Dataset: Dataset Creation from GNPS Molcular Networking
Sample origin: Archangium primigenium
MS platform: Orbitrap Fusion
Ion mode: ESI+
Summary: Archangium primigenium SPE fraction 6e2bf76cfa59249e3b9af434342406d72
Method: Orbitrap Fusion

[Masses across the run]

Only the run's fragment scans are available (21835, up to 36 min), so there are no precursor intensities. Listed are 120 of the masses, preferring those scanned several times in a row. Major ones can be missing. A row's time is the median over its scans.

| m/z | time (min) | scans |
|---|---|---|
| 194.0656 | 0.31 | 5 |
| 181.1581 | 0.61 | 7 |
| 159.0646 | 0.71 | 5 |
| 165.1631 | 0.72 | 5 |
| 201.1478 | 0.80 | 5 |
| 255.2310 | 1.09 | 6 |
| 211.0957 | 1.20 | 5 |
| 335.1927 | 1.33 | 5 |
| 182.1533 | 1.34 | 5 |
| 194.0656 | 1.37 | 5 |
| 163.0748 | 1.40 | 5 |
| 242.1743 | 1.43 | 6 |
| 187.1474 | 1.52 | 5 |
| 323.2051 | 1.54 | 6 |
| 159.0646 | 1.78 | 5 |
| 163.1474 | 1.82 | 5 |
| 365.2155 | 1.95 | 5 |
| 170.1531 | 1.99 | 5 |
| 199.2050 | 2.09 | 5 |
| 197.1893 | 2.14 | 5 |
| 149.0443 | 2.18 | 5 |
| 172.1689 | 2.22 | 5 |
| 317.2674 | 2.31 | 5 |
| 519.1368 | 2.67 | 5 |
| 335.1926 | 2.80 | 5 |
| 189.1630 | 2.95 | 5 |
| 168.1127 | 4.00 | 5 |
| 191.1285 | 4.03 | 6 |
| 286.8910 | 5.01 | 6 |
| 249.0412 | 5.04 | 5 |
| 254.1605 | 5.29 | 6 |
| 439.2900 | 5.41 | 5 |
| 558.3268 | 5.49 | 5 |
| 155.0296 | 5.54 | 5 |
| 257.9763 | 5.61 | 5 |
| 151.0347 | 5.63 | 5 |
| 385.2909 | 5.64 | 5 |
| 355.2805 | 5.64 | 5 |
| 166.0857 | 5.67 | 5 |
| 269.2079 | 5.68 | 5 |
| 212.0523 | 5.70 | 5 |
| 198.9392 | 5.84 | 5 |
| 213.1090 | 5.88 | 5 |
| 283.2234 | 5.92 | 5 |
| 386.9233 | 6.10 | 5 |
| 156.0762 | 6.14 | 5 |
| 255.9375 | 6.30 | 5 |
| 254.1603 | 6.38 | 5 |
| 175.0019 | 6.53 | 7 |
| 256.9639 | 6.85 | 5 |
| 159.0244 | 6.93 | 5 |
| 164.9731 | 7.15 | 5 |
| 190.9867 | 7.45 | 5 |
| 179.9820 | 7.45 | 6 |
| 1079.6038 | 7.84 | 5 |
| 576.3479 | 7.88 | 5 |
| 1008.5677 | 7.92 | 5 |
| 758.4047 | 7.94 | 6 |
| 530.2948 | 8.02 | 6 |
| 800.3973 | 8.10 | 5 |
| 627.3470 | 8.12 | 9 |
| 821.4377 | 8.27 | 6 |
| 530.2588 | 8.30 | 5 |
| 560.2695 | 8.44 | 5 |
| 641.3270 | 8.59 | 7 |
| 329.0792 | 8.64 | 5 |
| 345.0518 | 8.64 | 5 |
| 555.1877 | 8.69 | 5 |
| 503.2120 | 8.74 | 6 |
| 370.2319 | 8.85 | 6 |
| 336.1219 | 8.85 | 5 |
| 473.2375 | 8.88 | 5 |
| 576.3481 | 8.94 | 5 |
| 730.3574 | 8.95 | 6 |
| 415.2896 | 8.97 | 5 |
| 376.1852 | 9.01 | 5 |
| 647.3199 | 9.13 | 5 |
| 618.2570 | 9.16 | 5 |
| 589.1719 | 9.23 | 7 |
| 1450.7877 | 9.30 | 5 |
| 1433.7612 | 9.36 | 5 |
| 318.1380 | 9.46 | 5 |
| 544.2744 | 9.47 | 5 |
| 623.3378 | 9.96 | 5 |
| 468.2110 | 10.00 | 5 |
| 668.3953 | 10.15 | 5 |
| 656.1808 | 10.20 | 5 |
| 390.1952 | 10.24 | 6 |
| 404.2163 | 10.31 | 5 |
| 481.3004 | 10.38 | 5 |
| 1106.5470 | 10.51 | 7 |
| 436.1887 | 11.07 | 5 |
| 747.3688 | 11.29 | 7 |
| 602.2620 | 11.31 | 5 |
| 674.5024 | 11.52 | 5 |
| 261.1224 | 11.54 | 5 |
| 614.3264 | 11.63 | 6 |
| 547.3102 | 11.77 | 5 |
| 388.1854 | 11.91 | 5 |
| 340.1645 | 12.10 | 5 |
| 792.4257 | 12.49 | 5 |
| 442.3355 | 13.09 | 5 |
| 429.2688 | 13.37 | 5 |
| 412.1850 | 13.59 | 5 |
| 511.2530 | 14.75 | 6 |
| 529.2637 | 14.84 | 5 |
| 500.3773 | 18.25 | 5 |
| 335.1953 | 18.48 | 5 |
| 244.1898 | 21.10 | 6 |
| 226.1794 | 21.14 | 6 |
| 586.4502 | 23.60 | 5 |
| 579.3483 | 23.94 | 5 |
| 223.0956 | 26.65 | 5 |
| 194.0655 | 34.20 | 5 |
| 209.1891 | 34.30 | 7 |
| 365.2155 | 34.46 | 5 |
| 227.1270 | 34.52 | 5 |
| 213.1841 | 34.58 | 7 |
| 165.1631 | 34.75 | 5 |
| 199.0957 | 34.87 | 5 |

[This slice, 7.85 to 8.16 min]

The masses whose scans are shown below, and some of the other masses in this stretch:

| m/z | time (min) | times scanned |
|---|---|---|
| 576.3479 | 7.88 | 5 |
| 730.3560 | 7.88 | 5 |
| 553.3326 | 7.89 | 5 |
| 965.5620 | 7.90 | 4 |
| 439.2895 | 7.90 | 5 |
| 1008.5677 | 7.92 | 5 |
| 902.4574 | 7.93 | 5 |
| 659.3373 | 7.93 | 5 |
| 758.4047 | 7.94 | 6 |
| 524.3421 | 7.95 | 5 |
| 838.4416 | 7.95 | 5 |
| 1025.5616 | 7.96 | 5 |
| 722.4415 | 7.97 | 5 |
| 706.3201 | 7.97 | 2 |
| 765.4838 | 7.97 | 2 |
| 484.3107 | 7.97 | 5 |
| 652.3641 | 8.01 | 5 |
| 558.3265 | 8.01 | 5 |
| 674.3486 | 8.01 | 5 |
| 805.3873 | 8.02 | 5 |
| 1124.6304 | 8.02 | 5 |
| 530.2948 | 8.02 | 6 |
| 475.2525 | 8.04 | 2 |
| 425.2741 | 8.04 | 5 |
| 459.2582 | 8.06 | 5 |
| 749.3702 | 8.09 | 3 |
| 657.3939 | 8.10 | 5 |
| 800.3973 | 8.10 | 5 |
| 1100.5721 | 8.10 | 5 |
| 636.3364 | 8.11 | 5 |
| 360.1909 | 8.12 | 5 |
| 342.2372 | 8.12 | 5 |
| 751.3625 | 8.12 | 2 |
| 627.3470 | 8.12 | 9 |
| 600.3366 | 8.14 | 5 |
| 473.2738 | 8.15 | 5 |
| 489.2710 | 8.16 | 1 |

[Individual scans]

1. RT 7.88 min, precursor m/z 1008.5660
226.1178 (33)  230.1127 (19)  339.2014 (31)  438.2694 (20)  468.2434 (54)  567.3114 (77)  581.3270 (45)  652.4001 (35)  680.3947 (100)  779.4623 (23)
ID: [M+H]+ of C46H77N11O14; a weak lead is CCC(C)C(NC(=O)C(CCC(=O)O)NC(=O)C(CC(C)C)NC(=O)C(CCC(N)=O)NC(=O)C1CCCN1C(=O)C(N)C(C)C)C(=O)NC(C(=O)N1CCCC1C(=O)NC(CC(N)=O)C(=O)O)C(C)C or something close to it.
Peaks: 226.1178 C10H16N3O3+; 230.1127 C9H16N3O4+; 339.2014 C16H27N4O4+
Candidates for C46H77N11O14 [M+H]+, with the chance of each: CCC(C)C(NC(=O)C(CCC(=O)O)NC(=O)C(CC(C)C)NC(=O)C(CCC(N)=O)NC(=O)C1CCCN1C(=O)C(N)C(C)C)C(=O)NC(C(=O)N1CCCC1C(=O)NC(CC(N)=O)C(=O)O)C(C)C 0.26; something else 0.74

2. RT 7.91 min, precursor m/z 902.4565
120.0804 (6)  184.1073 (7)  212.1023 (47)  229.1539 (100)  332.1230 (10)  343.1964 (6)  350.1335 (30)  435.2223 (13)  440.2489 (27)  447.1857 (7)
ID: Ion C42H64N9O13+, likely [M+H]+ of C42H63N9O13; structure open. Likely class: Peptidomimetics.
Peaks: 120.0804 C8H10N+; 184.1073 C8H14N3O2+; 212.1023 C9H14N3O3+; 229.1539 C11H21N2O3+; 332.1230 C16H18N3O5+; 343.1964 C15H27N4O5+; 350.1335 C16H20N3O6+
Candidates for C42H63N9O13 [M+H]+, with the chance of each: CCC(C)C(NC(=O)C1CCCN1C(=O)C(CC(N)=O)NC(=O)C1CCCN1C(=O)C(NC(=O)C(CC(=O)O)NC(=O)C(CO)NC(=O)C(N)Cc1ccccc1)C(C)CC)C(=O)O 0.14; something else 0.86

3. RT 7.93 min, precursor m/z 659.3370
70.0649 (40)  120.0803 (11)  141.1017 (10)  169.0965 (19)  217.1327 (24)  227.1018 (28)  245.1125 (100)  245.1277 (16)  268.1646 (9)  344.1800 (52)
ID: Ion C32H47N6O9+, likely [M+H]+ of C32H46N6O9; structure open. Likely class: Carboxylic acids and derivatives.
Peaks: 70.0649 C4H8N+; 120.0803 C8H10N+; 141.1017 C7H13N2O+; 169.0965 C8H13N2O2+; 217.1327 C13H17N2O+; 227.1018 C10H15N2O4+; 245.1125 C10H17N2O5+; 245.1277 C14H17N2O2+; 268.1646 C13H22N3O3+; 344.1800 C15H26N3O6+
Candidates for C32H46N6O9 [M+H]+, with the chance of each: CC(N)C(=O)N1CCCC1C(=O)NC(Cc1ccccc1)C(=O)N1CCCC1C(=O)NC(CCC(=O)O)C(=O)NC(C(=O)O)C(C)C (in silico) 0.24; something else 0.76

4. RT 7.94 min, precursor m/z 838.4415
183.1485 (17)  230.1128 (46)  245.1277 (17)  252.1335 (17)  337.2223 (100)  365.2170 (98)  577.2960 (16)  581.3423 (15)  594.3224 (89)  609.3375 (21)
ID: [M+H]+ of C41H59N9O10; a weak lead is CCC(C)C(NC(=O)C1CCCN1C(=O)CNC(=O)C1CCCN1C(=O)C(Cc1ccccc1)NC(=O)C1CCCN1)C(=O)N1CCCC1C(=O)NC(CC(N)=O)C(=O)O or something close to it. Likely class: Peptidomimetics.
Peaks: 183.1485 C10H19N2O+; 230.1128 C9H16N3O4+; 245.1277 C14H17N2O2+; 252.1335 C12H18N3O3+; 337.2223 C17H29N4O3+; 365.2170 C18H29N4O4+; 577.2960 C27H41N6O8+; 594.3224 C27H44N7O8+

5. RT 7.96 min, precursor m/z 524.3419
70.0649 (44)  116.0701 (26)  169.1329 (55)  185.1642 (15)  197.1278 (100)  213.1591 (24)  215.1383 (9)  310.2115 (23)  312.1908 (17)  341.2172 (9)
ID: [M+H]+ of C26H45N5O6; a weak lead is CC(C)CC(NC(=O)C(N)C(C)C)C(=O)N1CCCC1C(=O)NC(C(=O)N1CCCC1C(=O)O)C(C)C or something close to it. Likely class: Polypeptides.
Peaks: 70.0649 C4H8N+; 116.0701 C5H10NO2+; 169.1329 C9H17N2O+; 185.1642 C10H21N2O+; 197.1278 C10H17N2O2+; 213.1591 C11H21N2O2+; 215.1383 C10H19N2O3+; 310.2115 C16H28N3O3+; 312.1908 C15H26N3O4+; 341.2172 C16H29N4O4+

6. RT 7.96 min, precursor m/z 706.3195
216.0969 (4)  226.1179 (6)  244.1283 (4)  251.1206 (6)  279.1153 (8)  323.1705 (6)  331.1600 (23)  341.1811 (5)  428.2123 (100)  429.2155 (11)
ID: Ion C32H48N7O9S+, likely [M+H]+ of C32H47N7O9S; structure open. Likely class: Polypeptides.
Peaks: 226.1179 C10H16N3O3+; 251.1206 C13H19N2OS+; 323.1705 C15H23N4O4+; 331.1600 C13H23N4O6+; 341.1811 C15H25N4O5+; 428.2123 C18H30N5O7+
Candidates for C32H47N7O9S [M+H]+, with the chance of each: CSCCC(N)C(=O)NC(Cc1ccccc1)C(=O)N1CCCC1C(=O)N1CCCC1C(=O)NC(CCC(N)=O)C(=O)NC(CO)C(=O)O (in silico) 0.19; something else 0.81

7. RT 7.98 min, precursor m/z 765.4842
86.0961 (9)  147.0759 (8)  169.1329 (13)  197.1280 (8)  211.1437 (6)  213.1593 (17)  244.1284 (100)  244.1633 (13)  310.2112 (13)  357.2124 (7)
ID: Ion C37H65N8O9+, likely [M+H]+ of C37H64N8O9; structure open.
Peaks: 86.0961 C5H12N+; 147.0759 C5H11N2O3+; 169.1329 C9H17N2O+; 197.1280 C10H17N2O2+; 211.1437 C11H19N2O2+; 213.1593 C11H21N2O2+; 244.1284 C10H18N3O4+; 310.2112 C16H28N3O3+

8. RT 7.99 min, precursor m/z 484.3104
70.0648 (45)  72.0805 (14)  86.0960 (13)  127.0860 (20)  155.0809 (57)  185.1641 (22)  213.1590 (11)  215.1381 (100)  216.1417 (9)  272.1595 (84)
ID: [M+H]+ of C23H41N5O6; a weak lead is CC(C)CC(NC(=O)C(N)C(C)C)C(=O)NCC(=O)N1CCCC1C(=O)NC(C(=O)O)C(C)C or something close to it. Likely class: Polypeptides.
Peaks: 70.0648 C4H8N+; 72.0805 C4H10N+; 86.0960 C5H12N+; 127.0860 C6H11N2O+; 155.0809 C7H11N2O2+; 185.1641 C10H21N2O+; 213.1590 C11H21N2O2+; 215.1381 C10H19N2O3+; 272.1595 C12H22N3O4+
Candidates for C23H41N5O6 [M+H]+, with the chance of each: CC(C)CC(NC(=O)C(N)C(C)C)C(=O)NCC(=O)N1CCCC1C(=O)NC(C(=O)O)C(C)C 0.32; CCC(C)C(NC(=O)C(N)C(C)C)C(=O)NCC(=O)N1CCCC1C(=O)NC(C(=O)O)C(C)C (in silico) 0.04; CCC(C)C(N)C(=O)NC(C(=O)NCC(=O)N1CCCC1C(=O)NC(C(=O)O)C(C)C)C(C)C (in silico) 0.04; something else 0.60

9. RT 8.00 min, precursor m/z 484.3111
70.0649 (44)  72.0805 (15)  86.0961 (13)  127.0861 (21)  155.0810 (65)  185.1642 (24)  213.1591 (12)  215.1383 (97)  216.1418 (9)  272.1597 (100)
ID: [M+H]+ of C23H41N5O6; a weak lead is CC(C)CC(NC(=O)C(N)C(C)C)C(=O)NCC(=O)N1CCCC1C(=O)NC(C(=O)O)C(C)C or something close to it.
Peaks: 70.0649 C4H8N+; 72.0805 C4H10N+; 86.0961 C5H12N+; 127.0861 C6H11N2O+; 155.0810 C7H11N2O2+; 185.1642 C10H21N2O+; 213.1591 C11H21N2O2+; 215.1383 C10H19N2O3+; 272.1597 C12H22N3O4+
Candidates for C23H41N5O6 [M+H]+, with the chance of each: CC(C)CC(NC(=O)C(N)C(C)C)C(=O)NCC(=O)N1CCCC1C(=O)NC(C(=O)O)C(C)C 0.32; CCC(C)C(NC(=O)C(N)C(C)C)C(=O)NCC(=O)N1CCCC1C(=O)NC(C(=O)O)C(C)C (in silico) 0.04; CCC(C)C(N)C(=O)NC(C(=O)NCC(=O)N1CCCC1C(=O)NC(C(=O)O)C(C)C)C(C)C (in silico) 0.04; something else 0.60

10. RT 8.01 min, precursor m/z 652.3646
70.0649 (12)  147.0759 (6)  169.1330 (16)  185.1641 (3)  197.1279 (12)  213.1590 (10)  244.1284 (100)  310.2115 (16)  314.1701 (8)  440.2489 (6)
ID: Ion C30H50N7O9+, likely [M+H]+ of C30H49N7O9; structure open.
Peaks: 70.0649 C4H8N+; 147.0759 C5H11N2O3+; 169.1330 C9H17N2O+; 197.1279 C10H17N2O2+; 213.1590 C11H21N2O2+; 244.1284 C10H18N3O4+; 310.2115 C16H28N3O3+; 314.1701 C14H24N3O5+; 440.2489 C20H34N5O6+

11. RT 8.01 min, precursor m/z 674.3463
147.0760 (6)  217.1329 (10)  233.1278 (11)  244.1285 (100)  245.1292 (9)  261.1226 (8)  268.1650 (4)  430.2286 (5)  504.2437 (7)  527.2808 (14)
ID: Elutes with scan 10, and the two masses fit one molecule, C30H49N7O9, as [M+H]+ there and [M+Na]+ here. Without that clue: Ion C32H48N7O9+, likely [M+H]+ of C32H47N7O9; structure open.
Peaks: 147.0760 C5H11N2O3+; 217.1329 C13H17N2O+; 233.1278 C13H17N2O2+; 244.1285 C10H18N3O4+; 261.1226 C14H17N2O3+; 268.1650 C13H22N3O3+; 430.2286 C18H32N5O7+; 504.2437 C24H34N5O7+; 527.2808 C23H39N6O8+

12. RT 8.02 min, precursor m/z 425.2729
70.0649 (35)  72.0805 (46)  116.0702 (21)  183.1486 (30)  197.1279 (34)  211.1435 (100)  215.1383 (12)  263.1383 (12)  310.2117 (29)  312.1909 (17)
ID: Ion C21H37N4O5+, likely [M+H]+ of C21H36N4O5; structure open.
Peaks: 70.0649 C4H8N+; 72.0805 C4H10N+; 116.0702 C5H10NO2+; 183.1486 C10H19N2O+; 197.1279 C10H17N2O2+; 211.1435 C11H19N2O2+; 215.1383 C10H19N2O3+; 263.1383 C14H19N2O3+; 310.2117 C16H28N3O3+; 312.1909 C15H26N3O4+
Candidates for C21H36N4O5 [M+H]+, with the chance of each: CC(C)CC(N)C(=O)N1CCCC1C(=O)NC(C(=O)N1CCCC1C(=O)O)C(C)C (in silico) 0.11; CCC(C)C(N)C(=O)N1CCCC1C(=O)NC(C(=O)N1CCCC1C(=O)O)C(C)C (in silico) 0.03; something else 0.86

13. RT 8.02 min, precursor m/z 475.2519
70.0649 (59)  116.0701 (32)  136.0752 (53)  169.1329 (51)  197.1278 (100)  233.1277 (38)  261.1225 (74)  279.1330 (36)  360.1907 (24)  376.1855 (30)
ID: Ion C24H35N4O6+, likely [M+H]+ of C24H34N4O6; structure open. Likely class: Polypeptides.
Peaks: 70.0649 C4H8N+; 116.0701 C5H10NO2+; 136.0752 C8H10NO+; 169.1329 C9H17N2O+; 197.1278 C10H17N2O2+; 233.1277 C13H17N2O2+; 261.1225 C14H17N2O3+; 279.1330 C14H19N2O4+; 360.1907 C19H26N3O4+; 376.1855 C19H26N3O5+ loss of C5H9NO
Candidates for C24H34N4O6 [M+H]+, with the chance of each: CC(C)C(N)C(=O)N1CCCC1C(=O)NC(Cc1ccc(O)cc1)C(=O)N1CCCC1C(=O)O (in silico) 0.23; something else 0.77

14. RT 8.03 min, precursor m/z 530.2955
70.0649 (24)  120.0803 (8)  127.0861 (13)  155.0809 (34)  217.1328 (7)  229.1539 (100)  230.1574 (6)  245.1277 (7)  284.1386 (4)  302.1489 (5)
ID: [M+H]+ of C27H39N5O6; a weak lead is CCC(C)C(NC(=O)C1CCCN1C(=O)C(Cc1ccccc1)NC(=O)C1CCCN1C(=O)CN)C(=O)O or something close to it. Likely class: Polypeptides.
Peaks: 70.0649 C4H8N+; 120.0803 C8H10N+; 127.0861 C6H11N2O+; 155.0809 C7H11N2O2+; 217.1328 C13H17N2O+; 229.1539 C11H21N2O3+; 245.1277 C14H17N2O2+; 284.1386 C16H18N3O2+; 302.1489 C16H20N3O3+
Candidates for C27H39N5O6 [M+H]+, with the chance of each: CCC(C)C(NC(=O)C1CCCN1C(=O)C(Cc1ccccc1)NC(=O)C1CCCN1C(=O)CN)C(=O)O 0.31; CC(C)CC(NC(=O)C1CCCN1C(=O)C(Cc1ccccc1)NC(=O)C1CCCN1C(=O)CN)C(=O)O 0.21; something else 0.48

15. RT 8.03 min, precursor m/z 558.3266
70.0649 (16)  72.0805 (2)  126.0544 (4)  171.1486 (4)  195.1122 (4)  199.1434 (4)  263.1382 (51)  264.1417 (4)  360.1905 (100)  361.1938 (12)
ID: [M+H]+ of C29H43N5O6; a weak lead is CC(C)C(N)C(=O)NC(C(=O)N1CCCC1C(=O)N1CCCC1C(=O)NC(Cc1ccccc1)C(=O)O)C(C)C or something close to it. Likely class: Polypeptides.
Peaks: 70.0649 C4H8N+; 195.1122 C10H15N2O2+; 199.1434 C10H19N2O2+; 263.1382 C14H19N2O3+; 360.1905 C19H26N3O4+

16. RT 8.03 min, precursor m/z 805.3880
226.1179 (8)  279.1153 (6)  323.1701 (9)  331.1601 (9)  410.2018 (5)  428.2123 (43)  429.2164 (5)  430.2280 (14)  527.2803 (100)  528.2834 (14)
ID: Ion C37H57N8O10S+, likely [M+H]+ of C37H56N8O10S; structure open.
Peaks: 226.1179 C10H16N3O3+; 323.1701 C15H23N4O4+; 331.1601 C13H23N4O6+; 410.2018 C18H28N5O6+; 428.2123 C18H30N5O7+; 430.2280 C18H32N5O7+
Candidates for C37H56N8O10S [M+H]+, with the chance of each: CSCCC(N)C(=O)NC(Cc1ccccc1)C(=O)N1CCCC1C(=O)N1CCCC1C(=O)NC(CCC(N)=O)C(=O)NC(CO)C(=O)NC(C(=O)O)C(C)C (in silico) 0.21; something else 0.79

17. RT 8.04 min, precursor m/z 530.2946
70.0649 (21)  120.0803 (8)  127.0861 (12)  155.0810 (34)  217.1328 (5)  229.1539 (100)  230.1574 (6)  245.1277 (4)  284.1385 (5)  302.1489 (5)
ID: [M+H]+ of C27H39N5O6; a weak lead is CCC(C)C(NC(=O)C1CCCN1C(=O)C(Cc1ccccc1)NC(=O)C1CCCN1C(=O)CN)C(=O)O or something close to it. Likely class: Polypeptides.
Peaks: 70.0649 C4H8N+; 120.0803 C8H10N+; 127.0861 C6H11N2O+; 155.0810 C7H11N2O2+; 217.1328 C13H17N2O+; 229.1539 C11H21N2O3+; 245.1277 C14H17N2O2+; 284.1385 C16H18N3O2+; 302.1489 C16H20N3O3+
Candidates for C27H39N5O6 [M+H]+, with the chance of each: CCC(C)C(NC(=O)C1CCCN1C(=O)C(Cc1ccccc1)NC(=O)C1CCCN1C(=O)CN)C(=O)O 0.32; CC(C)CC(NC(=O)C1CCCN1C(=O)C(Cc1ccccc1)NC(=O)C1CCCN1C(=O)CN)C(=O)O 0.21; something else 0.47

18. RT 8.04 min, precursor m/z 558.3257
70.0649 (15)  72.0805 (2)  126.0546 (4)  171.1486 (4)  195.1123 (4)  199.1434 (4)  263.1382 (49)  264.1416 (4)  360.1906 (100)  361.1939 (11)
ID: [M+H]+ of C29H43N5O6; a weak lead is CC(C)C(N)C(=O)NC(C(=O)N1CCCC1C(=O)N1CCCC1C(=O)NC(Cc1ccccc1)C(=O)O)C(C)C or something close to it.
Peaks: 70.0649 C4H8N+; 195.1123 C10H15N2O2+; 263.1382 C14H19N2O3+; 360.1906 C19H26N3O4+

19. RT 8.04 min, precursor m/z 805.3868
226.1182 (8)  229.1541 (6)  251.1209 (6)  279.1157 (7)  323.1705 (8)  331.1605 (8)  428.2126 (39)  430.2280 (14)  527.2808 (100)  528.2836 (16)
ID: Ion C37H57N8O10S+, likely [M+H]+ of C37H56N8O10S; structure open.
Peaks: 226.1182 C10H16N3O3+; 229.1541 C11H21N2O3+; 430.2280 C18H32N5O7+
Candidates for C37H56N8O10S [M+H]+, with the chance of each: CSCCC(N)C(=O)NC(Cc1ccccc1)C(=O)N1CCCC1C(=O)N1CCCC1C(=O)NC(CCC(N)=O)C(=O)NC(CO)C(=O)NC(C(=O)O)C(C)C (in silico) 0.19; something else 0.81

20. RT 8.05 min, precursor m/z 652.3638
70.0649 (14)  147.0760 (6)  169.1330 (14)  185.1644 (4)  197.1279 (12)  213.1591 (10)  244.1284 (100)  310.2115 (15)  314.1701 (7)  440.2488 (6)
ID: Ion C30H50N7O9+, likely [M+H]+ of C30H49N7O9; structure open.
Peaks: 70.0649 C4H8N+; 147.0760 C5H11N2O3+; 169.1330 C9H17N2O+; 185.1644 C10H21N2O+; 197.1279 C10H17N2O2+; 213.1591 C11H21N2O2+; 244.1284 C10H18N3O4+; 310.2115 C16H28N3O3+; 314.1701 C14H24N3O5+; 440.2488 C20H34N5O6+

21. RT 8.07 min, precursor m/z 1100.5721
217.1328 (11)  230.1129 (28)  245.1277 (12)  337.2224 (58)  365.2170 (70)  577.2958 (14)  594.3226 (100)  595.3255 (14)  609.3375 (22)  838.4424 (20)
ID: Ion formula C55H78N11O13+; adduct and structure open. Likely class: Carboxylic acids and derivatives.
Peaks: 217.1328 C13H17N2O+; 230.1129 C9H16N3O4+; 245.1277 C14H17N2O2+; 337.2224 C17H29N4O3+; 365.2170 C18H29N4O4+; 838.4424 C41H60N9O10+

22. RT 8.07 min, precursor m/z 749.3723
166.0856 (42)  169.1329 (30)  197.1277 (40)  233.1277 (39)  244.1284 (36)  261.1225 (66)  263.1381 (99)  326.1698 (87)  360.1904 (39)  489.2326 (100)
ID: Fragments with one fitting formula: 169.1329 C9H17N2O+, 166.0856 C9H12NO2+. Candidate ion formulas, none certain: C40H53N4O10+ 0.15.

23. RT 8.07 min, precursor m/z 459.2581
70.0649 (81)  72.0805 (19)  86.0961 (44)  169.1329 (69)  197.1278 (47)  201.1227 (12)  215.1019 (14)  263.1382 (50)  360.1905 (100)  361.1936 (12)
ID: Ion C24H35N4O5+, likely [M+H]+ of C24H34N4O5; structure open. Likely class: Polypeptides.
Peaks: 70.0649 C4H8N+; 72.0805 C4H10N+; 86.0961 C5H12N+; 169.1329 C9H17N2O+; 197.1278 C10H17N2O2+; 201.1227 C9H17N2O3+; 215.1019 C9H15N2O4+; 263.1382 C14H19N2O3+; 360.1905 C19H26N3O4+ loss of C5H9NO
Candidates for C24H34N4O5 [M+H]+, with the chance of each: CC(C)C(N)C(=O)N1CCCC1C(=O)N1CCCC1C(=O)NC(Cc1ccccc1)C(=O)O (in silico) 0.22; something else 0.78

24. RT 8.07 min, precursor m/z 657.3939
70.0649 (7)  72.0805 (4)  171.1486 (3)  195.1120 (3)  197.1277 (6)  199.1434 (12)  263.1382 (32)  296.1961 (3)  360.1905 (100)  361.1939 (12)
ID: Likely CC(C)C(N)C(=O)NC(C(=O)NC(C(=O)N1CCCC1C(=O)N1CCCC1C(=O)NC(Cc1ccccc1)C(=O)O)C(C)C)C(C)C or a close isomer (C34H52N6O7, [M+H]+). Likely class: Polypeptides.
Peaks: 70.0649 C4H8N+; 197.1277 C10H17N2O2+; 199.1434 C10H19N2O2+; 263.1382 C14H19N2O3+; 360.1905 C19H26N3O4+

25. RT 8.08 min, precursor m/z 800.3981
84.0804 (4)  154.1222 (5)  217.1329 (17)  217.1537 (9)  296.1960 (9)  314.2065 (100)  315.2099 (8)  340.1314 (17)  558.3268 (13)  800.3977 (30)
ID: Best ion formula, uncertain: C39H58N7O9S+.
Peaks: 84.0804 C5H10N+; 154.1222 C9H16NO+; 217.1329 C13H17N2O+; 217.1537 C10H21N2O3+; 296.1960 C15H26N3O3+; 314.2065 C15H28N3O4+; 800.3977 C39H58N7O9S+ precursor

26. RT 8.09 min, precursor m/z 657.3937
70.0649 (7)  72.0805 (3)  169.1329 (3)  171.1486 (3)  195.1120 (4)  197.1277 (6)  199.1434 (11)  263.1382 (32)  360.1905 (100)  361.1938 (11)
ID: Likely CC(C)C(N)C(=O)NC(C(=O)NC(C(=O)N1CCCC1C(=O)N1CCCC1C(=O)NC(Cc1ccccc1)C(=O)O)C(C)C)C(C)C or a close isomer (C34H52N6O7, [M+H]+).
Peaks: 70.0649 C4H8N+; 197.1277 C10H17N2O2+; 199.1434 C10H19N2O2+; 263.1382 C14H19N2O3+; 360.1905 C19H26N3O4+

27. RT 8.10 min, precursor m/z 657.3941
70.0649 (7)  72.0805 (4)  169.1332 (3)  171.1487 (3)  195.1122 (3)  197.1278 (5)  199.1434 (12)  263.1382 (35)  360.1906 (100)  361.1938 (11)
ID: Likely CC(C)C(N)C(=O)NC(C(=O)NC(C(=O)N1CCCC1C(=O)N1CCCC1C(=O)NC(Cc1ccccc1)C(=O)O)C(C)C)C(C)C or a close isomer (C34H52N6O7, [M+H]+). Likely class: Polypeptides.
Peaks: 70.0649 C4H8N+; 197.1278 C10H17N2O2+; 199.1434 C10H19N2O2+; 263.1382 C14H19N2O3+; 360.1906 C19H26N3O4+

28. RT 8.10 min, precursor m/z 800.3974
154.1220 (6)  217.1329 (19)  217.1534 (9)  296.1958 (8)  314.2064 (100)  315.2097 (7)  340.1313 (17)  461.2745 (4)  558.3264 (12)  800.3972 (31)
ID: Best ion formula, uncertain: C39H58N7O9S+.
Peaks: 154.1220 C9H16NO+; 217.1329 C13H17N2O+; 217.1534 C10H21N2O3+; 296.1958 C15H26N3O3+; 314.2064 C15H28N3O4+; 800.3972 C39H58N7O9S+ precursor

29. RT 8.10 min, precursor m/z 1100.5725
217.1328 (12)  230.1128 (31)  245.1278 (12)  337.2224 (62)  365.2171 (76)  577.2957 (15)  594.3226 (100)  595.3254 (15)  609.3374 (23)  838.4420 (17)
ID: Ion formula C55H78N11O13+; adduct and structure open. Likely class: Carboxylic acids and derivatives.
Peaks: 217.1328 C13H17N2O+; 230.1128 C9H16N3O4+; 245.1278 C14H17N2O2+; 337.2224 C17H29N4O3+; 365.2171 C18H29N4O4+

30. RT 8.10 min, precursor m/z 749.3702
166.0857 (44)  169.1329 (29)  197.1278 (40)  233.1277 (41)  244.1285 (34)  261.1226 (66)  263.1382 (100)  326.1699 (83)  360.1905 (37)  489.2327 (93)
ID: Fragments with one fitting formula: 169.1329 C9H17N2O+, 166.0857 C9H12NO2+.

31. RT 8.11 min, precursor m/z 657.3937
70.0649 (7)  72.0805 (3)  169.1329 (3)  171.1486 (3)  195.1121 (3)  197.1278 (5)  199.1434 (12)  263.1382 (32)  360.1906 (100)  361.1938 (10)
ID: Likely CC(C)C(N)C(=O)NC(C(=O)NC(C(=O)N1CCCC1C(=O)N1CCCC1C(=O)NC(Cc1ccccc1)C(=O)O)C(C)C)C(C)C or a close isomer (C34H52N6O7, [M+H]+). Likely class: Polypeptides.
Peaks: 70.0649 C4H8N+; 197.1278 C10H17N2O2+; 199.1434 C10H19N2O2+; 263.1382 C14H19N2O3+; 360.1906 C19H26N3O4+

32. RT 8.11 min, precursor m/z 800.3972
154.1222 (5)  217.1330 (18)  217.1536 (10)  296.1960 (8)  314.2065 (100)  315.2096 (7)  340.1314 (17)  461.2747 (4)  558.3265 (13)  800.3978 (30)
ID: Best ion formula, uncertain: C39H58N7O9S+.
Peaks: 154.1222 C9H16NO+; 217.1330 C13H17N2O+; 217.1536 C10H21N2O3+; 296.1960 C15H26N3O3+; 314.2065 C15H28N3O4+; 800.3978 C39H58N7O9S+ precursor

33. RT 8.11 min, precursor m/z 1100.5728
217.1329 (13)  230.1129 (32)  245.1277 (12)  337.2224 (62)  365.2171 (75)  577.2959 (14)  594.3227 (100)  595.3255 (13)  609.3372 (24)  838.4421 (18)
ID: Ion formula C55H78N11O13+; adduct and structure open.
Peaks: 217.1329 C13H17N2O+; 230.1129 C9H16N3O4+; 245.1277 C14H17N2O2+; 337.2224 C17H29N4O3+; 365.2171 C18H29N4O4+; 838.4421 C41H60N9O10+

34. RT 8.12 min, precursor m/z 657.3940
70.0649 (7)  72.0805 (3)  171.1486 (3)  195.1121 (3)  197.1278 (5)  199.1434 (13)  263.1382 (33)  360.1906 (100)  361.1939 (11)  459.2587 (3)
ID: Likely CC(C)C(N)C(=O)NC(C(=O)NC(C(=O)N1CCCC1C(=O)N1CCCC1C(=O)NC(Cc1ccccc1)C(=O)O)C(C)C)C(C)C or a close isomer (C34H52N6O7, [M+H]+). Likely class: Polypeptides.
Peaks: 70.0649 C4H8N+; 197.1278 C10H17N2O2+; 199.1434 C10H19N2O2+; 263.1382 C14H19N2O3+; 360.1906 C19H26N3O4+

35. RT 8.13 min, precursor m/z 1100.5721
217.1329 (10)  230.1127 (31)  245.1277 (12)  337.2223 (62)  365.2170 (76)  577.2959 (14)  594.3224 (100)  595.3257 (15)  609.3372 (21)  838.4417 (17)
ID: Ion formula C55H78N11O13+; adduct and structure open. Likely class: Carboxylic acids and derivatives.
Peaks: 217.1329 C13H17N2O+; 230.1127 C9H16N3O4+; 245.1277 C14H17N2O2+; 337.2223 C17H29N4O3+; 365.2170 C18H29N4O4+

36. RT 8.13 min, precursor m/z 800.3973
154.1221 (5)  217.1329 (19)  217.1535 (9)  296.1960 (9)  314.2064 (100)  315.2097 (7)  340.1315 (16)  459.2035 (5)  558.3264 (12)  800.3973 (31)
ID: Best ion formula, uncertain: C39H58N7O9S+.
Peaks: 154.1221 C9H16NO+; 217.1329 C13H17N2O+; 217.1535 C10H21N2O3+; 296.1960 C15H26N3O3+; 314.2064 C15H28N3O4+; 800.3973 C39H58N7O9S+ precursor

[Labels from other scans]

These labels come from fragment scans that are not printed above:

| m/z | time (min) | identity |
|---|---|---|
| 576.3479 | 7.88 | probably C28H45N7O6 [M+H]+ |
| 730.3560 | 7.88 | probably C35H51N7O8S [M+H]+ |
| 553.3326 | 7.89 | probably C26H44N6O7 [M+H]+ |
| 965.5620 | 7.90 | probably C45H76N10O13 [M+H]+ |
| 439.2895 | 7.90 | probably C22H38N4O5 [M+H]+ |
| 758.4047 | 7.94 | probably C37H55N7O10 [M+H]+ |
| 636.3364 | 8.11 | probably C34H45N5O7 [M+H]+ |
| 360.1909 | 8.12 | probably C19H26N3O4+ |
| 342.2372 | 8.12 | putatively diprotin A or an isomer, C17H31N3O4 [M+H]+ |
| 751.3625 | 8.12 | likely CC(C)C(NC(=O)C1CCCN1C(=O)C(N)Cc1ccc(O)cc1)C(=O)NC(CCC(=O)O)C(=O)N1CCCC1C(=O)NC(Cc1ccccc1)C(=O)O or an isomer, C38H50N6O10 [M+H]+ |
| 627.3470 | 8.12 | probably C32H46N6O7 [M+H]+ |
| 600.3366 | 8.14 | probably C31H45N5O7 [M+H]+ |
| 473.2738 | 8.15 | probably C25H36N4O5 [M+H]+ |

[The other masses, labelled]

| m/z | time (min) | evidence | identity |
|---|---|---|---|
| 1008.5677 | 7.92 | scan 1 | tentatively CCC(C)C(NC(=O)C(CCC(=O)O)NC(=O)C(CC(C)C)NC(=O)C(CCC(N)=O)NC(=O)C1CCCN1C(=O)C(N)C(C)C)C(=O)NC(C(=O)N1CCCC1C(=O)NC(CC(N)=O)C(=O)O)C(C)C or an isomer, C46H77N11O14 [M+H]+ |
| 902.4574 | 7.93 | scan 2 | probably C42H63N9O13 [M+H]+ |
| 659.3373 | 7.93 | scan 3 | probably C32H46N6O9 [M+H]+ |
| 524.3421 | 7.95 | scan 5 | tentatively CC(C)CC(NC(=O)C(N)C(C)C)C(=O)N1CCCC1C(=O)NC(C(=O)N1CCCC1C(=O)O)C(C)C or an isomer, C26H45N5O6 [M+H]+ |
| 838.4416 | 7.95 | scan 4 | tentatively CCC(C)C(NC(=O)C1CCCN1C(=O)CNC(=O)C1CCCN1C(=O)C(Cc1ccccc1)NC(=O)C1CCCN1)C(=O)N1CCCC1C(=O)NC(CC(N)=O)C(=O)O or an isomer, C41H59N9O10 [M+H]+ |
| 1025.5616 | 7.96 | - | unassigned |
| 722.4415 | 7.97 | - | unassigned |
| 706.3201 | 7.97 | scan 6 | probably C32H47N7O9S [M+H]+ |
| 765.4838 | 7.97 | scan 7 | probably C37H64N8O9 [M+H]+ |
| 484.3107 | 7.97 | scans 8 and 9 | tentatively CC(C)CC(NC(=O)C(N)C(C)C)C(=O)NCC(=O)N1CCCC1C(=O)NC(C(=O)O)C(C)C or an isomer, C23H41N5O6 [M+H]+ |
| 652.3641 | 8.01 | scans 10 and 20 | probably C30H49N7O9 [M+H]+ |
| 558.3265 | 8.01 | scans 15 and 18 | tentatively CC(C)C(N)C(=O)NC(C(=O)N1CCCC1C(=O)N1CCCC1C(=O)NC(Cc1ccccc1)C(=O)O)C(C)C or an isomer, C29H43N5O6 [M+H]+ |
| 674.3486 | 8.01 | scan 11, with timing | probably C32H47N7O9 [M+H]+, though it may just be [M+Na]+ of the molecule that gives 652.3641 (C30H49N7O9) |
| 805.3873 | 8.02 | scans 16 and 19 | probably C37H56N8O10S [M+H]+ |
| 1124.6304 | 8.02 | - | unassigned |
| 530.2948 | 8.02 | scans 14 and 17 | tentatively CCC(C)C(NC(=O)C1CCCN1C(=O)C(Cc1ccccc1)NC(=O)C1CCCN1C(=O)CN)C(=O)O or an isomer, C27H39N5O6 [M+H]+ |
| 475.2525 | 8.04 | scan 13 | probably C24H34N4O6 [M+H]+ |
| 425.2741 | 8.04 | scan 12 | probably C21H36N4O5 [M+H]+ |
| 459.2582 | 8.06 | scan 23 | probably C24H34N4O5 [M+H]+ |
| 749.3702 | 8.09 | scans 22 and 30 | unassigned |
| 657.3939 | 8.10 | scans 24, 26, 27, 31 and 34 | likely CC(C)C(N)C(=O)NC(C(=O)NC(C(=O)N1CCCC1C(=O)N1CCCC1C(=O)NC(Cc1ccccc1)C(=O)O)C(C)C)C(C)C or an isomer, C34H52N6O7 [M+H]+ |
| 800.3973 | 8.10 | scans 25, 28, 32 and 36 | tentatively C39H58N7O9S+ |
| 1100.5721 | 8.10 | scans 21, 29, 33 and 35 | C55H78N11O13+ |
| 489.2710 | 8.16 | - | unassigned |